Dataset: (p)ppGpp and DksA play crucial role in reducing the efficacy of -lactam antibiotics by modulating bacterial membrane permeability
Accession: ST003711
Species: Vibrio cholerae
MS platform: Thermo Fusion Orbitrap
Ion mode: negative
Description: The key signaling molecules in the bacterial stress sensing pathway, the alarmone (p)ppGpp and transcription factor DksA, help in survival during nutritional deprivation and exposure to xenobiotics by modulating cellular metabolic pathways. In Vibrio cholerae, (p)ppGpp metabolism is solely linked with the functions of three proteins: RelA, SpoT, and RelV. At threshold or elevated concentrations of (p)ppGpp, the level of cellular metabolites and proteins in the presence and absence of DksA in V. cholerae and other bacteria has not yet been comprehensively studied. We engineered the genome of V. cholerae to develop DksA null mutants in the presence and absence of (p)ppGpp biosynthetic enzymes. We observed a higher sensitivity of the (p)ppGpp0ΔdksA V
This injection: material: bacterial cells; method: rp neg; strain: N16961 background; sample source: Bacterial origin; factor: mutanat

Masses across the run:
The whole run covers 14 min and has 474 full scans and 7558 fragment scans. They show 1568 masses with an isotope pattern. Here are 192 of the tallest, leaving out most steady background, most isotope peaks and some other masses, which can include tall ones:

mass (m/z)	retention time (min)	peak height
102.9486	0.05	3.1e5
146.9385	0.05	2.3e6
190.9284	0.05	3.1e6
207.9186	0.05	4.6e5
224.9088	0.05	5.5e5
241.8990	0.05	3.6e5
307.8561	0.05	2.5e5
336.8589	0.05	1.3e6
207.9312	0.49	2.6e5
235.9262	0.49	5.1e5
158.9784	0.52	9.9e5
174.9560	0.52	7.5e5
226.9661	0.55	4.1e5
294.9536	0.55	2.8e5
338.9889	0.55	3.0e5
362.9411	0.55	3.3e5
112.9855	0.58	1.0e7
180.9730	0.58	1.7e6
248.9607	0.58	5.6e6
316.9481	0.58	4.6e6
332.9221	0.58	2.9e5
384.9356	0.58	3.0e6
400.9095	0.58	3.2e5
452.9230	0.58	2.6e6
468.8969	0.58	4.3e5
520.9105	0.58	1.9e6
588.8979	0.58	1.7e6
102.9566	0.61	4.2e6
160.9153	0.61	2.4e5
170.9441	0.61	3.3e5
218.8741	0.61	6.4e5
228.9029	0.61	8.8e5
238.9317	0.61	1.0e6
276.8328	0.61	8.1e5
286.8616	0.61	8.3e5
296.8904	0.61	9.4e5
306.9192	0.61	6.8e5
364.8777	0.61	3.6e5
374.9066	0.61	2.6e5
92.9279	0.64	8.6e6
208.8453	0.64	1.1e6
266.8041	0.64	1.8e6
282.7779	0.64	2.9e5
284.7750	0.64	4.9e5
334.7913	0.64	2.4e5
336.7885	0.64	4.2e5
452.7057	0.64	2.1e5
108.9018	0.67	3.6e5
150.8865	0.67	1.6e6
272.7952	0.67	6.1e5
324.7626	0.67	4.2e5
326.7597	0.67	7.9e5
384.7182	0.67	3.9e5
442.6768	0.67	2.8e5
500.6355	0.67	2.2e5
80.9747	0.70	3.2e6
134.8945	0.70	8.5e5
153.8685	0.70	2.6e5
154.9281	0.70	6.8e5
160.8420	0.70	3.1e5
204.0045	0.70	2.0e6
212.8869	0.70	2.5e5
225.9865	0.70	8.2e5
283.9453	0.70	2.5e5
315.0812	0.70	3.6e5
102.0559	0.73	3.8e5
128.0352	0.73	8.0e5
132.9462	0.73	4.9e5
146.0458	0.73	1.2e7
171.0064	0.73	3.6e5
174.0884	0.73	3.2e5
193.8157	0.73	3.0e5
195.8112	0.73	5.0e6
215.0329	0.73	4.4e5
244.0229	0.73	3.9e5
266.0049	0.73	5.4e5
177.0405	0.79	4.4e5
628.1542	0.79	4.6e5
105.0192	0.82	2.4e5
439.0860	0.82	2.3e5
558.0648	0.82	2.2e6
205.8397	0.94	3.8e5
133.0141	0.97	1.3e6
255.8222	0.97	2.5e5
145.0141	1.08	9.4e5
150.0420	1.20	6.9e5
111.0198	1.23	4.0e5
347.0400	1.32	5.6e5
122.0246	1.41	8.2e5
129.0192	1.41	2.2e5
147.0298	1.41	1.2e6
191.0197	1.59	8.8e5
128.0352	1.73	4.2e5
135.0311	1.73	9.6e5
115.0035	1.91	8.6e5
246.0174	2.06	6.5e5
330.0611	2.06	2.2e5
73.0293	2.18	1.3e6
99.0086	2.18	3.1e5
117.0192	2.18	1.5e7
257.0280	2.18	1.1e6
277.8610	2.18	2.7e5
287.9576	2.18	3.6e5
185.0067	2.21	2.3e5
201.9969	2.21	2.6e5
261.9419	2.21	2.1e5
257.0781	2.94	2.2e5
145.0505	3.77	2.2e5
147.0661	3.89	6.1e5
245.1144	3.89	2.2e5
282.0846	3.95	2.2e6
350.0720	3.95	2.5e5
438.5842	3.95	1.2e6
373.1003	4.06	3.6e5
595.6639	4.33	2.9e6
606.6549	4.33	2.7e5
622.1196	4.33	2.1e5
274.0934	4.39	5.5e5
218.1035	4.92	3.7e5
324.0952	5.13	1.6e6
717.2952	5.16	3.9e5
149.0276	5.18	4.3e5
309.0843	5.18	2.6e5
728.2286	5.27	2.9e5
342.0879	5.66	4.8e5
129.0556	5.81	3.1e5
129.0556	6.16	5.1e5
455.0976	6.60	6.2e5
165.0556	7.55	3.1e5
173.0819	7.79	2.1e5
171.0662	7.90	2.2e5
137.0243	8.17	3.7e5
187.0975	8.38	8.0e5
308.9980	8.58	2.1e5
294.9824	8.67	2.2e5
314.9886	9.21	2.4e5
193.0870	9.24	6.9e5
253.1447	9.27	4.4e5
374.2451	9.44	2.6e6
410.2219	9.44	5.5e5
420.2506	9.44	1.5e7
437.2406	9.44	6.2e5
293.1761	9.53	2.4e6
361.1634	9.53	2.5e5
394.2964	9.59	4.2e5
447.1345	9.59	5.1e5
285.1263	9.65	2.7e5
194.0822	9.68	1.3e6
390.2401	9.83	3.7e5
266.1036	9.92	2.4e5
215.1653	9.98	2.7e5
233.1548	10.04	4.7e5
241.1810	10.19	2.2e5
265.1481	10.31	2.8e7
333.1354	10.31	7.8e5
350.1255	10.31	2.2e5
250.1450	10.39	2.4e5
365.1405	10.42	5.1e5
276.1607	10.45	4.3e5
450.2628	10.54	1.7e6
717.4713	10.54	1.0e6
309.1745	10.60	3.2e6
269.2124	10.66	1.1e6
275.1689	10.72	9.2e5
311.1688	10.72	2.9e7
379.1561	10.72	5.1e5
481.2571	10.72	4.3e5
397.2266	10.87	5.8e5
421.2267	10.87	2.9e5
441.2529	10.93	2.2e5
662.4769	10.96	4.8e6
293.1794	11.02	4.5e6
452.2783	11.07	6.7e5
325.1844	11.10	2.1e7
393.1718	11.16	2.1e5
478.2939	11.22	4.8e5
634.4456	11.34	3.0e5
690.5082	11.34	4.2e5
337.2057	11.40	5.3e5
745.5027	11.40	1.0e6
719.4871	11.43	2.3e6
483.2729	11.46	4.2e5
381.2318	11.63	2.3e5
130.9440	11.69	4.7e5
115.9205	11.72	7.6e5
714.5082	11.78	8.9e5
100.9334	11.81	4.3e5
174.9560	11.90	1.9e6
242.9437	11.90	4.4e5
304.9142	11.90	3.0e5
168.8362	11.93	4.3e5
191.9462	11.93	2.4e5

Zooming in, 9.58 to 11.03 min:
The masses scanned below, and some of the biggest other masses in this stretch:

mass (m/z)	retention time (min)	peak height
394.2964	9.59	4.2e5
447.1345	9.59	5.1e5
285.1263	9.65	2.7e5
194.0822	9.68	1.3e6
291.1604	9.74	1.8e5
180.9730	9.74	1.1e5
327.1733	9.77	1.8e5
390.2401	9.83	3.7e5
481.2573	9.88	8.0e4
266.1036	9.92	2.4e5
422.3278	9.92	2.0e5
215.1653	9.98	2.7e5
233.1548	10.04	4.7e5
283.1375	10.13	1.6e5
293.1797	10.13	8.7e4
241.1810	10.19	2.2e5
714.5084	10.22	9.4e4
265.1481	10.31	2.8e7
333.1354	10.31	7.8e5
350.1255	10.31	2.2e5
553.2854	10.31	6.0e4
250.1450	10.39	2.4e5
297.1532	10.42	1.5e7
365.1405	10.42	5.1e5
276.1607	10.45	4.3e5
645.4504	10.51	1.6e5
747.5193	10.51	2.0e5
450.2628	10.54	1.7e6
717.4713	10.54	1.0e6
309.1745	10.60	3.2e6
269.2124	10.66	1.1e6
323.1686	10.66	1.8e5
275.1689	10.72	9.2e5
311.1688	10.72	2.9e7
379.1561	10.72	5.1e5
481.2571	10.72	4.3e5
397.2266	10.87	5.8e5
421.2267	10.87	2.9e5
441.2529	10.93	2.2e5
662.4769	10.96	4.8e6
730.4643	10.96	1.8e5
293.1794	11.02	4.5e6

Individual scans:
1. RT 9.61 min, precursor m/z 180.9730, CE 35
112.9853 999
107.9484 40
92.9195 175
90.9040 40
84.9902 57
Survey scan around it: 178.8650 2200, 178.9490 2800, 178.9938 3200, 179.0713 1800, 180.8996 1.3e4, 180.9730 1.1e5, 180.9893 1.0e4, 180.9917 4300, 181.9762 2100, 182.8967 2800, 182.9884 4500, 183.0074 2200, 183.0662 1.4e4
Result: Reads as inorganic or metal-containing ion. (p = 0.80)

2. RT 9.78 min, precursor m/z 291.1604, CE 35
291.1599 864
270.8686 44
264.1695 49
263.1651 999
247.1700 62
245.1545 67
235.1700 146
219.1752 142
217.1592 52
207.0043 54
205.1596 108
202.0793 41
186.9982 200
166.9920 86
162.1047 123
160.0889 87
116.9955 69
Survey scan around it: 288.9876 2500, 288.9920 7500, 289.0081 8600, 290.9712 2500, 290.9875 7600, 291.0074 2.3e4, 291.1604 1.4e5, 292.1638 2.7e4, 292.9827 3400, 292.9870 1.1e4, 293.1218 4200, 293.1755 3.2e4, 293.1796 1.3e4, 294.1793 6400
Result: Ion formula C17H23O4-; adduct and structure open. (p = 0.99)

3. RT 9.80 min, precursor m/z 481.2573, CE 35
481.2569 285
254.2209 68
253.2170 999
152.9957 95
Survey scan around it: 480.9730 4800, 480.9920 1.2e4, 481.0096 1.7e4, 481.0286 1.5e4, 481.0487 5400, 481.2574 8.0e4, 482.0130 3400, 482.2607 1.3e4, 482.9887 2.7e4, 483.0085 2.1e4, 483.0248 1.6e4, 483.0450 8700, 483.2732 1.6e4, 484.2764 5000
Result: lysophosphatidylglycerol; LPG 16:1; C22H43O9P; [M-H]-.

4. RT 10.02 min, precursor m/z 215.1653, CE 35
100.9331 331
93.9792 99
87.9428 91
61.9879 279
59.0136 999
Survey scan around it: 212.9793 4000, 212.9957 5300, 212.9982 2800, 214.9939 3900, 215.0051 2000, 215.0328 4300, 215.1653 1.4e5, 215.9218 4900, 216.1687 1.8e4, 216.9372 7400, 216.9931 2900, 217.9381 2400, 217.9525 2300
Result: Ion formula C12H23O3-; adduct and structure open. (p = 1.00)

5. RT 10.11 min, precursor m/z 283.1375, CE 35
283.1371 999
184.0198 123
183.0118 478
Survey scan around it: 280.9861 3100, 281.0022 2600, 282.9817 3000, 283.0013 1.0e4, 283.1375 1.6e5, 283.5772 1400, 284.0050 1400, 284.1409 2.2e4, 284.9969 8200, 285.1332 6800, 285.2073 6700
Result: Ion C15H23O3S-, likely [M-H]- of C15H24O3S; structure open. (p = 0.79)

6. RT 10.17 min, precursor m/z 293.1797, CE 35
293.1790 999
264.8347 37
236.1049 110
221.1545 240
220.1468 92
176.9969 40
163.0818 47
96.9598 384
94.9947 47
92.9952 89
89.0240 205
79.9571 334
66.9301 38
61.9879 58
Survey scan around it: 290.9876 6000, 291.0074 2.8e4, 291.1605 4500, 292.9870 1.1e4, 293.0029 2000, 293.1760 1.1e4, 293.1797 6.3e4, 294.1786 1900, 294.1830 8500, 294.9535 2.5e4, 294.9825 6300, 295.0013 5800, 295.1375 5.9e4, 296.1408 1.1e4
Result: Ion formula C14H29O4S-; adduct and structure open. (p = 1.00)

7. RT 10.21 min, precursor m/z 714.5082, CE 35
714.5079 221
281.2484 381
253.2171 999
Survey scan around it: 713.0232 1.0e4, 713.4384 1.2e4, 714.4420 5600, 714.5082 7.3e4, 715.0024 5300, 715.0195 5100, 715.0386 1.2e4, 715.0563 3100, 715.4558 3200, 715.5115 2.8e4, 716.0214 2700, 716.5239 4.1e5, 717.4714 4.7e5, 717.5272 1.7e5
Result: [M-H]- of PE 16:1_18:1, C39H74NO8P (rule-based lipid annotation).

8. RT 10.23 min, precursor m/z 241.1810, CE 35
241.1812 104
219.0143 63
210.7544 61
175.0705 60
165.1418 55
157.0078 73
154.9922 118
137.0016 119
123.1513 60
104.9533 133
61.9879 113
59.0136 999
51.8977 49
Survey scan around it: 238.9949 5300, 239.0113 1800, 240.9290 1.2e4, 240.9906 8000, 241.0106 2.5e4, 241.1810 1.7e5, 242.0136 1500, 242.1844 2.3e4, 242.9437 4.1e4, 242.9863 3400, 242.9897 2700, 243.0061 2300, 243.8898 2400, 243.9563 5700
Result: Ion formula C14H25O3-; adduct and structure open. (p = 0.98)

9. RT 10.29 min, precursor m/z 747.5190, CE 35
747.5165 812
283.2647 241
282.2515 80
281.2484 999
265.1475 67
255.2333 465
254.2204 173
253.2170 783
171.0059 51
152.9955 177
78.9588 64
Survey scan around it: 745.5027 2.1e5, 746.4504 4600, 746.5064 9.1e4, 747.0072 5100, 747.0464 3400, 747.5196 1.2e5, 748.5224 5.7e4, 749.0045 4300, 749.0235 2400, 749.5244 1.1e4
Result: [M-H]- of PG 34:1, C40H77O10P (rule-based lipid annotation).

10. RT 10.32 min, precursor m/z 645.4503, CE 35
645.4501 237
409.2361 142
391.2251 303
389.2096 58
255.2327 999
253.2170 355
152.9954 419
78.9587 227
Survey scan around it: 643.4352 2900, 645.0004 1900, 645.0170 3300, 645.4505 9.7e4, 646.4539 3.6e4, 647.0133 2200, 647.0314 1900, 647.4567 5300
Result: [M-H]- of PA 16:0_16:1, C35H67O8P (rule-based lipid annotation). Chain lengths come from the fragments; sn-positions and double-bond positions are open.

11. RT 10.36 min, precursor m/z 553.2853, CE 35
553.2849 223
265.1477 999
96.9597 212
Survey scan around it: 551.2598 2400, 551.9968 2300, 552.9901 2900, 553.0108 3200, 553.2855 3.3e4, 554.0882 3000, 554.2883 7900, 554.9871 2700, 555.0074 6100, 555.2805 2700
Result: Ion formula C24H50NaO8S2-; adduct and structure open. Another ion of the same compound would help confirm this. (p = 0.96)

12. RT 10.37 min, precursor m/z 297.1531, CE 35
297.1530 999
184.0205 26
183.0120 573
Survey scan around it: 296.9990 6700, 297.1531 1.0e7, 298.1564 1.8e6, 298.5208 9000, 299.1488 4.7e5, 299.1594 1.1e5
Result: Ion formula C16H25O3S-; adduct and structure open. (p = 1.00) Class: Benzene and substituted derivatives.

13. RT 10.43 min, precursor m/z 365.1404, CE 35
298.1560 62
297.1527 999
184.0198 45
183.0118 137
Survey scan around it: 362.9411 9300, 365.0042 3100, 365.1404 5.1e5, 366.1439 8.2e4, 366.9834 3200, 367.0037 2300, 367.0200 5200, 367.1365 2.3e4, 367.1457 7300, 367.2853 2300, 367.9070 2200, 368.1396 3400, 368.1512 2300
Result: Ion C17H26NaO5S-, likely [M-H+HCOONa]- of C16H26O3S; structure open. (p = 0.93) Class: Benzene and substituted derivatives. Another ion of the same compound would help confirm this.

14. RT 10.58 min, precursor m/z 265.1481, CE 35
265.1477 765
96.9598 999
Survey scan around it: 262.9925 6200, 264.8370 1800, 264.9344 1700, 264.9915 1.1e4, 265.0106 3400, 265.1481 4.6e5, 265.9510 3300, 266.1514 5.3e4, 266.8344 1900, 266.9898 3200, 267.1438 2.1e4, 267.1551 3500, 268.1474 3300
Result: [M-H]- of C12H26O4S: Dodecyl sulfate, CCCCCCCCCCCCOS(=O)(=O)O, or an isomer much like it. (p = 0.91) Class: Organic sulfuric acids and derivatives.

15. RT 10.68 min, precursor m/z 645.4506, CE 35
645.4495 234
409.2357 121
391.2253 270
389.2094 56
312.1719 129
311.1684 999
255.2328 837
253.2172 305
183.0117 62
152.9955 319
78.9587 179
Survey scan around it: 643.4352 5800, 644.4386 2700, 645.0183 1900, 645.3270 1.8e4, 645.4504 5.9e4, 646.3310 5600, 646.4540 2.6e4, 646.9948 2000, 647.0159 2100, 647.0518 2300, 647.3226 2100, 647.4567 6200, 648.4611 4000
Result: Fragments are those of a phosphatidic acid. Mass fits PA 16:0_16:1, C35H67O8P, as [M-H]-.

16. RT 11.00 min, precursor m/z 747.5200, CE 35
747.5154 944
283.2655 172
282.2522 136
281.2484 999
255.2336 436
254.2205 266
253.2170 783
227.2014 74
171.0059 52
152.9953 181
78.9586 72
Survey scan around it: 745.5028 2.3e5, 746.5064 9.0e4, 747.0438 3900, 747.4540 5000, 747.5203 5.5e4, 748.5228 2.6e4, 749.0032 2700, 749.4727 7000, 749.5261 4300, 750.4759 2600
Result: [M-H]- of PG 34:1, C40H77O10P (rule-based lipid annotation).

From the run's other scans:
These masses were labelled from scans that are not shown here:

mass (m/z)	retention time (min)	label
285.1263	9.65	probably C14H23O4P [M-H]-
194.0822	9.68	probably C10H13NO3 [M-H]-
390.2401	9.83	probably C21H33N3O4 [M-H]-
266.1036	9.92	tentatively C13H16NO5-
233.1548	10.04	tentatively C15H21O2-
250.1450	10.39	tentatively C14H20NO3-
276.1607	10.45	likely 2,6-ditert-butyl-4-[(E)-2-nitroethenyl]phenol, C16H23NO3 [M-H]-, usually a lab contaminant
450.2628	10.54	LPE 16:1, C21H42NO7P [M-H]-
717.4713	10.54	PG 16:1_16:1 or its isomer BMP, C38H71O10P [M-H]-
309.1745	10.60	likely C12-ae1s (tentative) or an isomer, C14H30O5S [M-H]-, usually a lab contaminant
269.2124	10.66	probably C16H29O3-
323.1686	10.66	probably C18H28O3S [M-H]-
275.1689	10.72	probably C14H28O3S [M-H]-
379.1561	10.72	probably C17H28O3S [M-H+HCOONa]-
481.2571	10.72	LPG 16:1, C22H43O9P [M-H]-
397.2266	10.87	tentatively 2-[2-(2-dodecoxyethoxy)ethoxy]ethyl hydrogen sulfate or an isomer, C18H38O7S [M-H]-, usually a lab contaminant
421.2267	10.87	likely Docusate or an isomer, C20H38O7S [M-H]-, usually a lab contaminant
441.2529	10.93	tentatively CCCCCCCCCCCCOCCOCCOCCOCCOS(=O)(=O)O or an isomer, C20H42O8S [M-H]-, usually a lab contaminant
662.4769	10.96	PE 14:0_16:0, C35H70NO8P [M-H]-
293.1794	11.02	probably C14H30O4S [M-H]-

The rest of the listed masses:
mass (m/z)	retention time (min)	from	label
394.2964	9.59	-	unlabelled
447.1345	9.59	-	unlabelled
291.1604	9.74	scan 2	C17H23O4-
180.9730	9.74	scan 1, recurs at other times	probably an inorganic or metal-containing ion (perhaps background, or a peak's tail)
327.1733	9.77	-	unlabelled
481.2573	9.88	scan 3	LPG 16:1, C22H43O9P [M-H]-
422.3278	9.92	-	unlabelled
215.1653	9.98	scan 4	C12H23O3-
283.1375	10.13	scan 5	probably C15H24O3S [M-H]-
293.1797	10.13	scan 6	C14H29O4S-
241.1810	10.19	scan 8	C14H25O3-
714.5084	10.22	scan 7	PE 16:1_18:1, C39H74NO8P [M-H]-
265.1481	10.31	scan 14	Dodecyl sulfate or an isomer, C12H26O4S [M-H]-, usually a lab contaminant
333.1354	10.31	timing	probably [M-H+HCOONa]- of the molecule that gives 265.1481 (Dodecyl sulfate or an isomer), usually a lab contaminant
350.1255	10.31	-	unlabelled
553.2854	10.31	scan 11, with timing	probably [2M+Na-2H]- of the molecule that gives 265.1481 (Dodecyl sulfate or an isomer), usually a lab contaminant
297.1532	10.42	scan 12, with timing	probably [M-H]- of the molecule that gives 365.1405 (C16H26O3S)
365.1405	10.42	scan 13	probably C16H26O3S [M-H+HCOONa]-
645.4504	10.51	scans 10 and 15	PA 16:0_16:1, C35H67O8P [M-H]-
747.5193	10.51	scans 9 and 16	PG 34:1 or its isomer BMP, C40H77O10P [M-H]-
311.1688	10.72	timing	probably [M-H]- of the molecule that gives 379.1561 (C17H28O3S)
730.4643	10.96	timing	probably [M-H+HCOONa]- of the molecule that gives 662.4769 (PE 14:0_16:0)

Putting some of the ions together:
- At 10.31 min, 3 masses probably come from one molecule, Dodecyl sulfate or an isomer (C12H26O4S), usually a lab contaminant: 265.1481 [M-H]-, 333.1354 [M-H+HCOONa]- and 553.2854 [2M+Na-2H]-.
- At 10.42 min, 2 masses probably come from one molecule, C16H26O3S: 365.1405 [M-H+HCOONa]- and 297.1532 [M-H]-.
- At 10.72 min, 2 masses probably come from one molecule, C17H28O3S: 379.1561 [M-H+HCOONa]- and 311.1688 [M-H]-.
- At 10.96 min, 2 masses probably come from one molecule, PE 14:0_16:0 (C35H70NO8P): 662.4769 [M-H]- and 730.4643 [M-H+HCOONa]-.